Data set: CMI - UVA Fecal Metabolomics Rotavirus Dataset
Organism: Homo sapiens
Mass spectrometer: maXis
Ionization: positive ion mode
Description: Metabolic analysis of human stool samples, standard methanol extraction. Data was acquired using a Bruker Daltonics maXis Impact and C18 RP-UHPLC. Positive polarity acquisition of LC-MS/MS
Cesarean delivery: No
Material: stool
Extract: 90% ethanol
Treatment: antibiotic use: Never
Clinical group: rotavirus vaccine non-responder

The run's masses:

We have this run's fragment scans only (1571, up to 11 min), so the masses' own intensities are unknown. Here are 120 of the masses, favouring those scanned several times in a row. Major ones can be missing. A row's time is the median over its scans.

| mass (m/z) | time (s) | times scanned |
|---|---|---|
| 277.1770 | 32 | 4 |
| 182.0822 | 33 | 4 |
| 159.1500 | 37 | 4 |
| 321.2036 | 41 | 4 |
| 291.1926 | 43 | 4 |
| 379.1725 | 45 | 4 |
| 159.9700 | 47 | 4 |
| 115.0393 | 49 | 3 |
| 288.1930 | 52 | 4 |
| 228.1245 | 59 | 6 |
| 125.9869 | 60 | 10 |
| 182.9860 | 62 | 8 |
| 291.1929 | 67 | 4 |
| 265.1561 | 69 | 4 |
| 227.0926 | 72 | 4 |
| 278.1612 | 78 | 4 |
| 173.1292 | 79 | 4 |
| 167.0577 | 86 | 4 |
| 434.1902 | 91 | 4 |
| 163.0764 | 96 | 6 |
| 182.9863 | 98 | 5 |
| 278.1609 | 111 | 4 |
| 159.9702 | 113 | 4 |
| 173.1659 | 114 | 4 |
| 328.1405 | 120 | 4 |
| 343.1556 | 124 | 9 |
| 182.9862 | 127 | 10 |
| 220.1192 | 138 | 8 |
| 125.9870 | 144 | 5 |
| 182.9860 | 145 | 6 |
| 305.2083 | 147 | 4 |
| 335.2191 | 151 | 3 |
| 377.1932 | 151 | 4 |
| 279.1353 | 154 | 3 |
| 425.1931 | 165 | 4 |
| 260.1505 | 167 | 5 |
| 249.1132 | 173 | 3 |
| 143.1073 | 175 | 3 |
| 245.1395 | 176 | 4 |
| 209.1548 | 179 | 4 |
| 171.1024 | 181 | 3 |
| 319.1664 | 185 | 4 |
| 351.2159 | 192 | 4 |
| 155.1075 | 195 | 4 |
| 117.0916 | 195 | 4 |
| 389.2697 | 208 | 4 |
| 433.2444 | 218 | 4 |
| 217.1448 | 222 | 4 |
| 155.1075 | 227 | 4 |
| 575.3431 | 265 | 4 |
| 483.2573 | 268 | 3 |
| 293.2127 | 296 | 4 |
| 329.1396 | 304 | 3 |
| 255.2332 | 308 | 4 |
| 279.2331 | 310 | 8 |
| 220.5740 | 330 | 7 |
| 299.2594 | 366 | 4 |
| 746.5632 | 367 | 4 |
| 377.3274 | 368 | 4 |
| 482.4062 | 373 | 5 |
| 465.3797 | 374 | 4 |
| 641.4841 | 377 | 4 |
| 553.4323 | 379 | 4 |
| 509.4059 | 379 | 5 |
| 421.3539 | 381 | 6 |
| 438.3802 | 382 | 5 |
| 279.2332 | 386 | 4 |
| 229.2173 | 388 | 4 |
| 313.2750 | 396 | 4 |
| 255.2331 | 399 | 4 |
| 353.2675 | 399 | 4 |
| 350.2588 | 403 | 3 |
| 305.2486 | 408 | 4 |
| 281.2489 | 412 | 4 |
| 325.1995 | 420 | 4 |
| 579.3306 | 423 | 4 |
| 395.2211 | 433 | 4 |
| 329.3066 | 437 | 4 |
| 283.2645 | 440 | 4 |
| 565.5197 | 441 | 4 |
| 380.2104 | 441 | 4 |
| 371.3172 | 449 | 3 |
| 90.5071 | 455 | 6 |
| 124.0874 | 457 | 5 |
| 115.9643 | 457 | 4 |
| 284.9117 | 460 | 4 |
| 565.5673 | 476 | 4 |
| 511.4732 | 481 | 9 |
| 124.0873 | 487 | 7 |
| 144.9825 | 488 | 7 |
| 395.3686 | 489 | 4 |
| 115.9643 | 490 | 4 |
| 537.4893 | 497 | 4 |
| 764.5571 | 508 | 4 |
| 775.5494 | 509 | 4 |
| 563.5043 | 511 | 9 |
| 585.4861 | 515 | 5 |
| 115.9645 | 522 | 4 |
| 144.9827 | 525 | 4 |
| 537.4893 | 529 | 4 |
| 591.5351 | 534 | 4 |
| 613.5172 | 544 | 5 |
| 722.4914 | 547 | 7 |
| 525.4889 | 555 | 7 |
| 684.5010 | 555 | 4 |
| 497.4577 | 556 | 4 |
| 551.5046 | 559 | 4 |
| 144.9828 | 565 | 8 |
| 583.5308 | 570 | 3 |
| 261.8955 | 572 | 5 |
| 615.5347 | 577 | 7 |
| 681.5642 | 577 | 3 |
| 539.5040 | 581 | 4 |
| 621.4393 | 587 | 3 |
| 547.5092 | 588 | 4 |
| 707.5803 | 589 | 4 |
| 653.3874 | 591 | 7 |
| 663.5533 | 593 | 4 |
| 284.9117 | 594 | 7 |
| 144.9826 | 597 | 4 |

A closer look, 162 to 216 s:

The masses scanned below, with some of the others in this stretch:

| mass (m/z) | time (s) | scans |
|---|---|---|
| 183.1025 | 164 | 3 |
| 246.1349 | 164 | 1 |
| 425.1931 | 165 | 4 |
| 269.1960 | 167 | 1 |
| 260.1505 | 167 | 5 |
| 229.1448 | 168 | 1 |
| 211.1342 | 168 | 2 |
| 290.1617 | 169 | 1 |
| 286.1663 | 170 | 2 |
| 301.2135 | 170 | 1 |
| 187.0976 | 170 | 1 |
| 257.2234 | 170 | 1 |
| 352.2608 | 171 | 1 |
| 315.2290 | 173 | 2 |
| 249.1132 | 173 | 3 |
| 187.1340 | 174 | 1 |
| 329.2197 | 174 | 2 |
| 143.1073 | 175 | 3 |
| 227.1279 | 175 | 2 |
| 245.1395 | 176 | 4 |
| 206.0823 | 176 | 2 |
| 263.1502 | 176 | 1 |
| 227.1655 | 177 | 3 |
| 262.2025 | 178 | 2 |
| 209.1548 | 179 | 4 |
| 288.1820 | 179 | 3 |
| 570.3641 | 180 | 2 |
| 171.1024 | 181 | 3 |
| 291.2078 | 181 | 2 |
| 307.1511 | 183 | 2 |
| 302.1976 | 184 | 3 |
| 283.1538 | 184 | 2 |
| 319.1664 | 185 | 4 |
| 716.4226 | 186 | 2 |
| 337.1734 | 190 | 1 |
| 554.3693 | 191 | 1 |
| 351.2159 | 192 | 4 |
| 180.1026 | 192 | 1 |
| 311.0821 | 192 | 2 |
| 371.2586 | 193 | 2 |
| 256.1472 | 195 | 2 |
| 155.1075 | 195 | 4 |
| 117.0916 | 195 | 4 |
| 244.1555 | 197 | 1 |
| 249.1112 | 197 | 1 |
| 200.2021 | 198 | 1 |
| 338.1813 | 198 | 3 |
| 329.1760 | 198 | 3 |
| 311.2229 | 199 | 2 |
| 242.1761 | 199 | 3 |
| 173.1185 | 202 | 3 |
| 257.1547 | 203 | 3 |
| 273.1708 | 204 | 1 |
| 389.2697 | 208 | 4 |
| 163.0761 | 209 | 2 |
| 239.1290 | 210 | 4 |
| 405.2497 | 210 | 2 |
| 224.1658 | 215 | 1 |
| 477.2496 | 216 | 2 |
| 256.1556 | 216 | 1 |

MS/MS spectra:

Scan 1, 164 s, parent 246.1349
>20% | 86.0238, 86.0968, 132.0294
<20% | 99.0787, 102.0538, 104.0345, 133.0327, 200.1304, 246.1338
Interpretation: C11H20NO5+; most likely C11H19NO5 as [M+H]+. No structure assigned. Class: Carboxylic acids and derivatives.
Peak formulas, by exact mass: 246.1338: C11H20NO5+ (precursor); 132.0294: C4H6NO4+; 104.0345: C3H6NO3+; 86.0968: C5H12N+; 86.0238: C3H4NO2+
Possible structures for C11H19NO5 [M+H]+ (probability): CCCCCC(=O)CC(NCC(=O)O)C(=O)O (in silico) 0.20; other 0.80

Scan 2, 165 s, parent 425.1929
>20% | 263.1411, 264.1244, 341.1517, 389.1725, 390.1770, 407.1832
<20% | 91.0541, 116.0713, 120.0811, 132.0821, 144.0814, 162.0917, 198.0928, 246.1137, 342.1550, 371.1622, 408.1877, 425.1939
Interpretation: C20H29N2O8+; most likely C20H28N2O8 as [M+H]+. No structure assigned. Class: Carboxylic acids and derivatives.
Peak formulas, by exact mass: 425.1939: C20H29N2O8+ (precursor); 407.1832: C20H27N2O7+ (loss of H2O); 389.1725: C20H25N2O6+ (loss of 2 H2O); 371.1622: C20H23N2O5+ (loss of 3 H2O); 341.1517: C19H21N2O4+; 264.1244: C14H18NO4+; 263.1411: C14H19N2O3+; 246.1137: C14H16NO3+; 198.0928: C13H12NO+; 162.0917: C10H12NO+; 144.0814: C10H10N+; 132.0821: C9H10N+; 120.0811: C8H10N+; 116.0713: C5H10NO2+; 91.0541: C7H7+
Possible structures for C20H28N2O8 [M+H]+ (probability): O=C(CNC(Cc1ccccc1)C(=O)N1CCCC1C(=O)O)C(O)C(O)C(O)CO (in silico) 0.11; O=C(O)C1CCCN1C(=O)C(Cc1ccccc1)NCC1(O)OC(CO)C(O)C1O (in silico) 0.04; other 0.85

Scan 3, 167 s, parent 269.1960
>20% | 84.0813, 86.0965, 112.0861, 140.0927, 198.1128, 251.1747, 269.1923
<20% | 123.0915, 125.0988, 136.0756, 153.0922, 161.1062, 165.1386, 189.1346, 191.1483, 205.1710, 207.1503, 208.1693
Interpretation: Mass differences fit C6H6 to 191.1483. Small ions: 165.1386 C10H17N2+, 123.0915 C7H11N2+, 86.0965 C5H12N+, 84.0813 C5H10N+. No formula scored well. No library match.

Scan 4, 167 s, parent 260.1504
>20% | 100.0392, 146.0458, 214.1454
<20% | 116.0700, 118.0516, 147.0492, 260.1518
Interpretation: C12H22NO5+; most likely C12H21NO5 as [M+H]+. No structure assigned. Class: Carboxylic acids and derivatives.
Peak formulas, by exact mass: 260.1518: C12H22NO5+ (precursor); 214.1454: C11H20NO3+ (loss of CH2O2); 146.0458: C5H8NO4+; 100.0392: C4H6NO2+
Possible structures for C12H21NO5 [M+H]+ (probability): CCCCCC(=O)CC(NC(C)C(=O)O)C(=O)O (in silico) 0.20; other 0.80

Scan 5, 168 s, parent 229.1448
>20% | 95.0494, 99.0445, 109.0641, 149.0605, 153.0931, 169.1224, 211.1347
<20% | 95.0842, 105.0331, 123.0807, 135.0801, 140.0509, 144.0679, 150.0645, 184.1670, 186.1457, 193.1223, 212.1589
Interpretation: The ion is C12H21O4+.
Peak formulas, by exact mass: 211.1347: C12H19O3+ (loss of H2O); 193.1223: C12H17O2+ (loss of 2 H2O); 169.1224: C10H17O2+ (loss of C2H4O2); 149.0605: C9H9O2+; 123.0807: C8H11O+; 99.0445: C5H7O2+; 95.0494: C6H7O+

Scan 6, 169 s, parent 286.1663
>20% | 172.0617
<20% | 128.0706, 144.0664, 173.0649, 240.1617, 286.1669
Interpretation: C14H24NO5+; most likely C14H23NO5 as [M+H]+. No structure assigned. Class: Carboxylic acids and derivatives.
Peak formulas, by exact mass: 286.1669: C14H24NO5+ (precursor); 240.1617: C13H22NO3+ (loss of CH2O2); 172.0617: C7H10NO4+; 144.0664: C6H10NO3+; 128.0706: C6H10NO2+

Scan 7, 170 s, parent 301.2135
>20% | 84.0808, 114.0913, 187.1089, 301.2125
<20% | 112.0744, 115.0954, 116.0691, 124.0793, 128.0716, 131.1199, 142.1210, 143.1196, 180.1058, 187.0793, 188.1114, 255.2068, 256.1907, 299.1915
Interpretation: The ion is C15H29N2O4+. Class: Carboxylic acids and derivatives.
Peak formulas, by exact mass: 301.2125: C15H29N2O4+ (precursor); 255.2068: C14H27N2O2+ (loss of CH2O2); 187.1089: C8H15N2O3+; 143.1196: C7H15N2O+; 128.0716: C6H10NO2+; 114.0913: C6H12NO+; 84.0808: C5H10N+

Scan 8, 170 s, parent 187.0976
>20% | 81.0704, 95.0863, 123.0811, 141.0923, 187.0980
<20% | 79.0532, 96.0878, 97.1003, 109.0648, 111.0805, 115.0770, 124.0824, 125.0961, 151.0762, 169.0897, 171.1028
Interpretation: C9H15O4+; most likely C9H14O4 as [M+H]+. No structure assigned.
Peak formulas, by exact mass: 187.0980: C9H15O4+ (precursor); 151.0762: C9H11O2+ (loss of 2 H2O); 141.0923: C8H13O2+ (loss of CH2O2); 125.0961: C8H13O+ (loss of CH2O3); 123.0811: C8H11O+ (loss of CH2O2 + H2O); 111.0805: C7H11O+ (loss of C2H4O3); 109.0648: C7H9O+ (loss of C2H6O3); 95.0863: C7H11+ (loss of C2H4O4); 81.0704: C6H9+

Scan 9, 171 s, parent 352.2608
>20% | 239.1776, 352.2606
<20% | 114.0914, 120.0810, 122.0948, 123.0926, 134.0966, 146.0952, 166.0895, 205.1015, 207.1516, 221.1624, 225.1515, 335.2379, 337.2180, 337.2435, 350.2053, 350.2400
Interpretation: Best ion formula, uncertain: C19H34N3O3+.

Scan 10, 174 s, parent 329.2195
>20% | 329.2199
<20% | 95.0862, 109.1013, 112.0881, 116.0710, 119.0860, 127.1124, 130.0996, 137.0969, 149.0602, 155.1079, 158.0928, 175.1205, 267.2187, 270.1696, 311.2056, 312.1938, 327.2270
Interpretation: C15H29N4O4+; most likely C15H28N4O4 as [M+H]+. No structure assigned. Class: Carboxylic acids and derivatives.
Peak formulas, by exact mass: 329.2199: C15H29N4O4+ (precursor); 312.1938: C15H26N3O4+ (loss of NH3); 270.1696: C12H22N4O3+•; 267.2187: C14H27N4O+ (loss of CH2O3); 175.1205: C6H15N4O2+; 158.0928: C6H12N3O2+; 155.1079: C9H15O2+; 149.0602: C9H9O2+; 137.0969: C9H13O+; 127.1124: C8H15O+; 119.0860: C9H11+; 116.0710: C5H10NO2+; 112.0881: C5H10N3+; 109.1013: C8H13+; 95.0862: C7H11+

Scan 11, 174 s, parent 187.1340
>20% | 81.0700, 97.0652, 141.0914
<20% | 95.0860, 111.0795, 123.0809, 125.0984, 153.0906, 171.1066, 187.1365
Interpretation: C10H19O3+; most likely C10H18O3 as [M+H]+. No structure assigned.
Peak formulas, by exact mass: 141.0914: C8H13O2+ (loss of C2H6O); 123.0809: C8H11O+; 97.0652: C6H9O+ (loss of C4H10O2); 95.0860: C7H11+ (loss of C3H8O3); 81.0700: C6H9+
Possible structures for C10H18O3 [M+H]+ (probability): ethyl 3-(oxan-3-yl)propanoate, CCOC(=O)CCC1CCCOC1 0.09; ethyl 2-(2-methyloxan-4-yl)acetate, CCOC(=O)CC1CCOC(C)C1 0.04; other 0.87

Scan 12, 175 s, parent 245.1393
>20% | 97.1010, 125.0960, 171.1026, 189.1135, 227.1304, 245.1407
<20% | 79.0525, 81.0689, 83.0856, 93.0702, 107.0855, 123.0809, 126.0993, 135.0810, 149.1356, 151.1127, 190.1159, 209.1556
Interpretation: The ion is C12H21O5+.
Peak formulas, by exact mass: 245.1407: C12H21O5+ (precursor); 189.1135: C9H17O4+ (loss of C3H4O); 171.1026: C9H15O3+ (loss of C3H6O2); 151.1127: C10H15O+ (loss of C2H6O4); 135.0810: C9H11O+; 125.0960: C8H13O+; 123.0809: C8H11O+; 107.0855: C8H11+; 97.1010: C7H13+; 93.0702: C7H9+; 83.0856: C6H11+

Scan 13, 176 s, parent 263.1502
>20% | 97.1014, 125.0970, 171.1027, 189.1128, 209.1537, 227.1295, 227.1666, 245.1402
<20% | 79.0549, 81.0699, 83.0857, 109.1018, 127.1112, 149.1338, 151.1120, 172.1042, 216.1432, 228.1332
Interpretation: Likely the lipid MG 9:1;O2 (C12H22O6, [M+H]+).
Peak formulas, by exact mass: 245.1402: C12H21O5+ (loss of H2O); 227.1295: C12H19O4+ (loss of 2 H2O); 189.1128: C9H17O4+ (loss of C3H6O2); 171.1027: C9H15O3+ (loss of C3H8O3); 151.1120: C10H15O+; 149.1338: C11H17+; 125.0970: C8H13O+; 109.1018: C8H13+; 97.1014: C7H13+; 83.0857: C6H11+; 81.0699: C6H9+; 79.0549: C6H7+

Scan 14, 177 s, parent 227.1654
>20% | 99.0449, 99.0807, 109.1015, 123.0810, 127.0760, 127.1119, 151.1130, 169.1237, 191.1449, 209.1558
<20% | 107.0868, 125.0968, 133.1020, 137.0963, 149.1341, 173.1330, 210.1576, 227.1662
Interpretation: The ion is C13H23O3+.
Peak formulas, by exact mass: 227.1662: C13H23O3+ (precursor); 209.1558: C13H21O2+ (loss of H2O); 191.1449: C13H19O+ (loss of 2 H2O); 173.1330: C13H17+ (loss of 3 H2O); 169.1237: C10H17O2+ (loss of C3H6O); 151.1130: C10H15O+ (loss of C3H8O2); 149.1341: C11H17+ (loss of C2H6O3); 137.0963: C9H13O+ (loss of C4H10O2); 133.1020: C10H13+; 127.1119: C8H15O+; 127.0760: C7H11O2+; 125.0968: C8H13O+; 123.0810: C8H11O+; 109.1015: C8H13+; 107.0868: C8H11+; 99.0807: C6H11O+; 99.0449: C5H7O2+

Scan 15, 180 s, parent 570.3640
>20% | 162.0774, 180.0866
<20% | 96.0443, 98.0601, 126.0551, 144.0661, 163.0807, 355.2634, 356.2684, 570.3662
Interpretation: Small ions: 144.0661 C6H10NO3+. No formula scored well. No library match.

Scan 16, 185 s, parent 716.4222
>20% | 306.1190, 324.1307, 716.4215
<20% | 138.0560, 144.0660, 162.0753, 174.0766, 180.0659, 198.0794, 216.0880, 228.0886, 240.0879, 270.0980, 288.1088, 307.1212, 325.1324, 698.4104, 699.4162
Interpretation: Mass differences fit H2O to 698.4104. Small ions: 144.0660 C6H10NO3+, 138.0560 C7H8NO2+. No formula scored well. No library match.

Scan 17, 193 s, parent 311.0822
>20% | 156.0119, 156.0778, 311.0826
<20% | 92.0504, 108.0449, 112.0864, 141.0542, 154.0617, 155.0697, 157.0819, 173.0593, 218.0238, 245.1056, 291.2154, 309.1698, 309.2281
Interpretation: Formula C12H14N4O4S, ion [M+H]+. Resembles Sulfadimethoxine (COc1cc(NS(=O)(=O)c2ccc(N)cc2)nc(OC)n1) but not peak for peak; possibly an isomer. Alternative with the same formula: Sulfadoxine (COc1ncnc(NS(=O)(=O)c2ccc(N)cc2)c1OC). Belongs to Benzene and substituted derivatives.
Peak formulas, by exact mass: 311.0826: C12H15N4O4S+ (precursor); 245.1056: C12H13N4O2+ (loss of H2O2S); 218.0238: C6H8N3O4S+ (loss of C6H7N); 156.0778: C6H10N3O2+; 156.0119: C6H6NO2S+; 154.0617: C6H8N3O2+; 108.0449: C6H6NO+; 92.0504: C6H6N+

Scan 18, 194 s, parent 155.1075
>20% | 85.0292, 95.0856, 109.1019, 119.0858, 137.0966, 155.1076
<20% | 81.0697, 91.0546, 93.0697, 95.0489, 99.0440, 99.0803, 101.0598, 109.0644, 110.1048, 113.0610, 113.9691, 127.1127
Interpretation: The ion is C9H15O2+.
Peak formulas, by exact mass: 155.1076: C9H15O2+ (precursor); 137.0966: C9H13O+ (loss of H2O); 127.1127: C8H15O+ (loss of CO); 119.0858: C9H11+ (loss of 2 H2O); 113.0610: C6H9O2+ (loss of C3H6); 109.1019: C8H13+ (loss of CH2O2); 109.0644: C7H9O+ (loss of C2H6O); 101.0598: C5H9O2+ (loss of C4H6); 99.0803: C6H11O+ (loss of C3H4O); 99.0440: C5H7O2+ (loss of C4H8); 95.0856: C7H11+ (loss of C2H4O2); 95.0489: C6H7O+ (loss of C3H8O); 93.0697: C7H9+ (loss of C2H6O2); 91.0546: C7H7+; 85.0292: C4H5O2+ (loss of C5H10); 81.0697: C6H9+ (loss of C3H6O2)

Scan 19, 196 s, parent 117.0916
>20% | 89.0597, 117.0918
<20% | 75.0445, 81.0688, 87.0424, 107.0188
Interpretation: C6H13O2+; most likely C6H12O2 as [M+H]+. No structure assigned. Class: Fatty Acyls.
Peak formulas, by exact mass: 117.0918: C6H13O2+ (precursor); 89.0597: C4H9O2+ (loss of C2H4); 75.0445: C3H7O2+ (loss of C3H6)
Possible structures for C6H12O2 [M+H]+ (probability): hexanoate, CCCCCC(=O)O 0.37; 4-Methylvaleric acid, CC(C)CCC(=O)O 0.07; 2-Methylvaleric Acid, CCCC(C)C(=O)O 0.04; 2,2-dimethylbutyric acid, CCC(C)(C)C(=O)O 0.03; 2-ethylbutyric acid, CCC(CC)C(=O)O 0.03; other 0.46

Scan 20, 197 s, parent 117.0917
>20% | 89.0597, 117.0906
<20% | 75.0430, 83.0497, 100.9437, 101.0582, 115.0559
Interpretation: C6H13O2+; most likely C6H12O2 as [M+H]+. No structure assigned.
Peak formulas, by exact mass: 117.0906: C6H13O2+ (precursor); 89.0597: C4H9O2+ (loss of C2H4); 83.0497: C5H7O+
Possible structures for C6H12O2 [M+H]+ (probability): 2-Methylvaleric Acid, CCCC(C)C(=O)O 0.15; Ethyl isobutyrate, CCOC(=O)C(C)C 0.09; Butyl acetate, CCCCOC(C)=O 0.08; Pentyl formate, CCCCCOC=O 0.06; 4-Methylvaleric acid, CC(C)CCC(=O)O 0.06; other 0.56

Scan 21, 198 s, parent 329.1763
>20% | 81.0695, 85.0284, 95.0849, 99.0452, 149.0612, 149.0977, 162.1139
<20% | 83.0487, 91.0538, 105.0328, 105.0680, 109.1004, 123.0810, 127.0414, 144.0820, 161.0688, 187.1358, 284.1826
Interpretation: The ion is C20H25O4+.
Peak formulas, by exact mass: 149.0977: C10H13O+; 149.0612: C9H9O2+; 123.0810: C8H11O+; 99.0452: C5H7O2+; 91.0538: C7H7+; 85.0284: C4H5O2+; 83.0487: C5H7O+; 81.0695: C6H9+

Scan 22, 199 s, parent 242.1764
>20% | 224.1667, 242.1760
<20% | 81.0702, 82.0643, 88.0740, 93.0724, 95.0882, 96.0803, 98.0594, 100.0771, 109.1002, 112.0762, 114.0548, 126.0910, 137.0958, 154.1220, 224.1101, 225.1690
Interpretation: The ion is C13H24NO3+.
Peak formulas, by exact mass: 242.1760: C13H24NO3+ (precursor); 224.1667: C13H22NO2+ (loss of H2O); 114.0548: C5H8NO2+; 112.0762: C6H10NO+; 100.0771: C5H10NO+; 96.0803: C6H10N+; 81.0702: C6H9+

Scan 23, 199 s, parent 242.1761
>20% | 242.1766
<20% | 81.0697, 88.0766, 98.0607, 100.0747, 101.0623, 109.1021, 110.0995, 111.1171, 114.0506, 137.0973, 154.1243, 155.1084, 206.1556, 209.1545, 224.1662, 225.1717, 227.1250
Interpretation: The ion is C13H24NO3+.
Peak formulas, by exact mass: 242.1766: C13H24NO3+ (precursor); 224.1662: C13H22NO2+ (loss of H2O); 206.1556: C13H20NO+ (loss of 2 H2O); 155.1084: C9H15O2+ (loss of C4H9NO); 154.1243: C9H16NO+ (loss of C4H8O2); 137.0973: C9H13O+; 111.1171: C8H15+; 109.1021: C8H13+; 98.0607: C5H8NO+; 88.0766: C4H10NO+; 81.0697: C6H9+

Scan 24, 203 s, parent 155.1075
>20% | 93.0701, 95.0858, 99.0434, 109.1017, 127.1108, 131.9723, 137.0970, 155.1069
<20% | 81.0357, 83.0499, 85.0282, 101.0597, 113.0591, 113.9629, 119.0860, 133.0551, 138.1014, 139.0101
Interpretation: C9H15O2+; most likely C9H14O2 as [M+H]+. No structure assigned. Class: Lactones.
Peak formulas, by exact mass: 155.1069: C9H15O2+ (precursor); 137.0970: C9H13O+ (loss of H2O); 119.0860: C9H11+ (loss of 2 H2O); 109.1017: C8H13+ (loss of CH2O2); 101.0597: C5H9O2+ (loss of C4H6); 95.0858: C7H11+ (loss of C2H4O2); 93.0701: C7H9+ (loss of C2H6O2); 85.0282: C4H5O2+ (loss of C5H10); 83.0499: C5H7O+ (loss of C4H8O)
Possible structures for C9H14O2 [M+H]+ (probability): Octahydrocoumarin, trans-(-)-, O=C1CCC2CCCCC2O1 0.33; 5-pent-1-enyloxolan-2-one, CCCC=CC1CCC(=O)O1 0.18; 5-(3-methylbut-1-enyl)oxolan-2-one, CC(C)C=CC1CCC(=O)O1 0.05; 5-(2,2-dimethylcyclopropyl)oxolan-2-one, CC1(C)CC1C1CCC(=O)O1 0.03; other 0.41

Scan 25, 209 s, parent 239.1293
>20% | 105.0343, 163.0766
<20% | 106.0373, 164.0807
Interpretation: C13H19O4+; most likely C13H18O4 as [M+H]+. No structure assigned. Class: Benzene and substituted derivatives.
Peak formulas, by exact mass: 163.0766: C10H11O2+ (loss of C3H8O2); 105.0343: C7H5O+

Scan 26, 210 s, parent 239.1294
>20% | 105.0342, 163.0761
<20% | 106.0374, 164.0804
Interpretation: C13H19O4+; most likely C13H18O4 as [M+H]+. No structure assigned. Class: Benzene and substituted derivatives.
Peak formulas, by exact mass: 163.0761: C10H11O2+ (loss of C3H8O2); 105.0342: C7H5O+

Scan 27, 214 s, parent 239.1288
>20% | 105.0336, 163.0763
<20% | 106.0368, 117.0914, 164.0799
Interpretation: C13H19O4+; most likely C13H18O4 as [M+H]+. No structure assigned. Class: Benzene and substituted derivatives.
Peak formulas, by exact mass: 163.0763: C10H11O2+ (loss of C3H8O2); 117.0914: C6H13O2+; 105.0336: C7H5O+

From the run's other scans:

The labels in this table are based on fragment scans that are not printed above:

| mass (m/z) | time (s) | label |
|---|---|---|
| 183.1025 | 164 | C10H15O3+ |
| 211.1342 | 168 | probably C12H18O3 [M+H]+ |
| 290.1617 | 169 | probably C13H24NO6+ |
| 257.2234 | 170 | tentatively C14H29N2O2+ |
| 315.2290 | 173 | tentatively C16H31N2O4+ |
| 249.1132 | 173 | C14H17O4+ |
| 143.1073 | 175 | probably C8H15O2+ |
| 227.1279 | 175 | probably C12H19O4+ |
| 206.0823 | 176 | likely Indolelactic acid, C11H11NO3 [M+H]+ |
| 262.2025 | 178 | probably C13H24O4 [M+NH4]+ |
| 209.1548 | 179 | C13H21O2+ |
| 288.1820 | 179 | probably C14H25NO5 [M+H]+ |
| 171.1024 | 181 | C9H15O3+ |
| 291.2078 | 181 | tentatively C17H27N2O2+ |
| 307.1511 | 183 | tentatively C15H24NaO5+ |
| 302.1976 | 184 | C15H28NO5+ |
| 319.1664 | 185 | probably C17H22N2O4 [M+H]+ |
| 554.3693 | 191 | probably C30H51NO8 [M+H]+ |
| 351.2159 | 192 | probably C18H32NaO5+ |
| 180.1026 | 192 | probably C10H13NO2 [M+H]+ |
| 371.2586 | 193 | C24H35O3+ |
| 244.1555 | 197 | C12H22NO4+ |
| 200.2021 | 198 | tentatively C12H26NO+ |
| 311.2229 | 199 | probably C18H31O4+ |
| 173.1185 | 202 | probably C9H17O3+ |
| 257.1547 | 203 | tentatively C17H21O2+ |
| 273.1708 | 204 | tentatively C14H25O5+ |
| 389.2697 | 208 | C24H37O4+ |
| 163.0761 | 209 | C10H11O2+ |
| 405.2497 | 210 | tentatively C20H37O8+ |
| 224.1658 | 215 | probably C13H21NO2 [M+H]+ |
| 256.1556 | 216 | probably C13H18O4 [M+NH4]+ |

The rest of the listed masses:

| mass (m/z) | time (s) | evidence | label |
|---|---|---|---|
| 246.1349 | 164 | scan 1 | probably C11H19NO5 [M+H]+ |
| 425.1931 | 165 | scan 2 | probably C20H28N2O8 [M+H]+ |
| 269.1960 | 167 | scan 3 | unknown |
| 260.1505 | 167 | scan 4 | probably C12H21NO5 [M+H]+ |
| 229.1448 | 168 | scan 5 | C12H21O4+ |
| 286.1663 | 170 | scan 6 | probably C14H23NO5 [M+H]+ |
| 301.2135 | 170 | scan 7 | C15H29N2O4+ |
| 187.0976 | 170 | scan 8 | probably C9H14O4 [M+H]+ |
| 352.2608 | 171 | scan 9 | tentatively C19H34N3O3+ |
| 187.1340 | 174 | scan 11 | probably C10H18O3 [M+H]+ |
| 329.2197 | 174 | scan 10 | probably C15H28N4O4 [M+H]+ |
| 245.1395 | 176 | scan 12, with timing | probably [M+H-H2O]+ of the molecule that gives 263.1502 (likely MG 9:1;O2) |
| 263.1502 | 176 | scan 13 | likely MG 9:1;O2, C12H22O6 [M+H]+ |
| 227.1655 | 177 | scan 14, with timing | probably [M+H-H2O]+ of the molecule that gives 262.2025 (C13H24O4) |
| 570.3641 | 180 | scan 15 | unknown |
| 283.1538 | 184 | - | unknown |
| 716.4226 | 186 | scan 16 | unknown |
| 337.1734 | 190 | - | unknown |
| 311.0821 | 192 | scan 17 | tentatively Sulfadimethoxine or an isomer, C12H14N4O4S [M+H]+, often an added standard |
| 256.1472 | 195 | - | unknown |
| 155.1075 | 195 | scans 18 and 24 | probably C9H14O2 [M+H]+ |
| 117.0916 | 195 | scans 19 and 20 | probably C6H12O2 [M+H]+ |
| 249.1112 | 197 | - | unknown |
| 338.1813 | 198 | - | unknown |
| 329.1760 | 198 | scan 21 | C20H25O4+ |
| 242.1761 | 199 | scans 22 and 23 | C13H24NO3+ |
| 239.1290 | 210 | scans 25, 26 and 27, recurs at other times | probably C13H18O4 [M+H]+ (perhaps background, or a peak's tail) |
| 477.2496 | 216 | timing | probably [2M+H]+ of the molecule that gives 256.1556 (C13H18O4) |

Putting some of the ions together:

- At 176 s, 2 masses probably come from one molecule, likely MG 9:1;O2 (C12H22O6): 263.1502 [M+H]+ and 245.1395 [M+H-H2O]+.
- At 178 s, 2 masses probably come from one molecule, C13H24O4: 262.2025 [M+NH4]+ and 227.1655 [M+H-H2O]+.
- At 216 s, 2 masses probably come from one molecule, C13H18O4: 256.1556 [M+NH4]+ and 477.2496 [2M+H]+.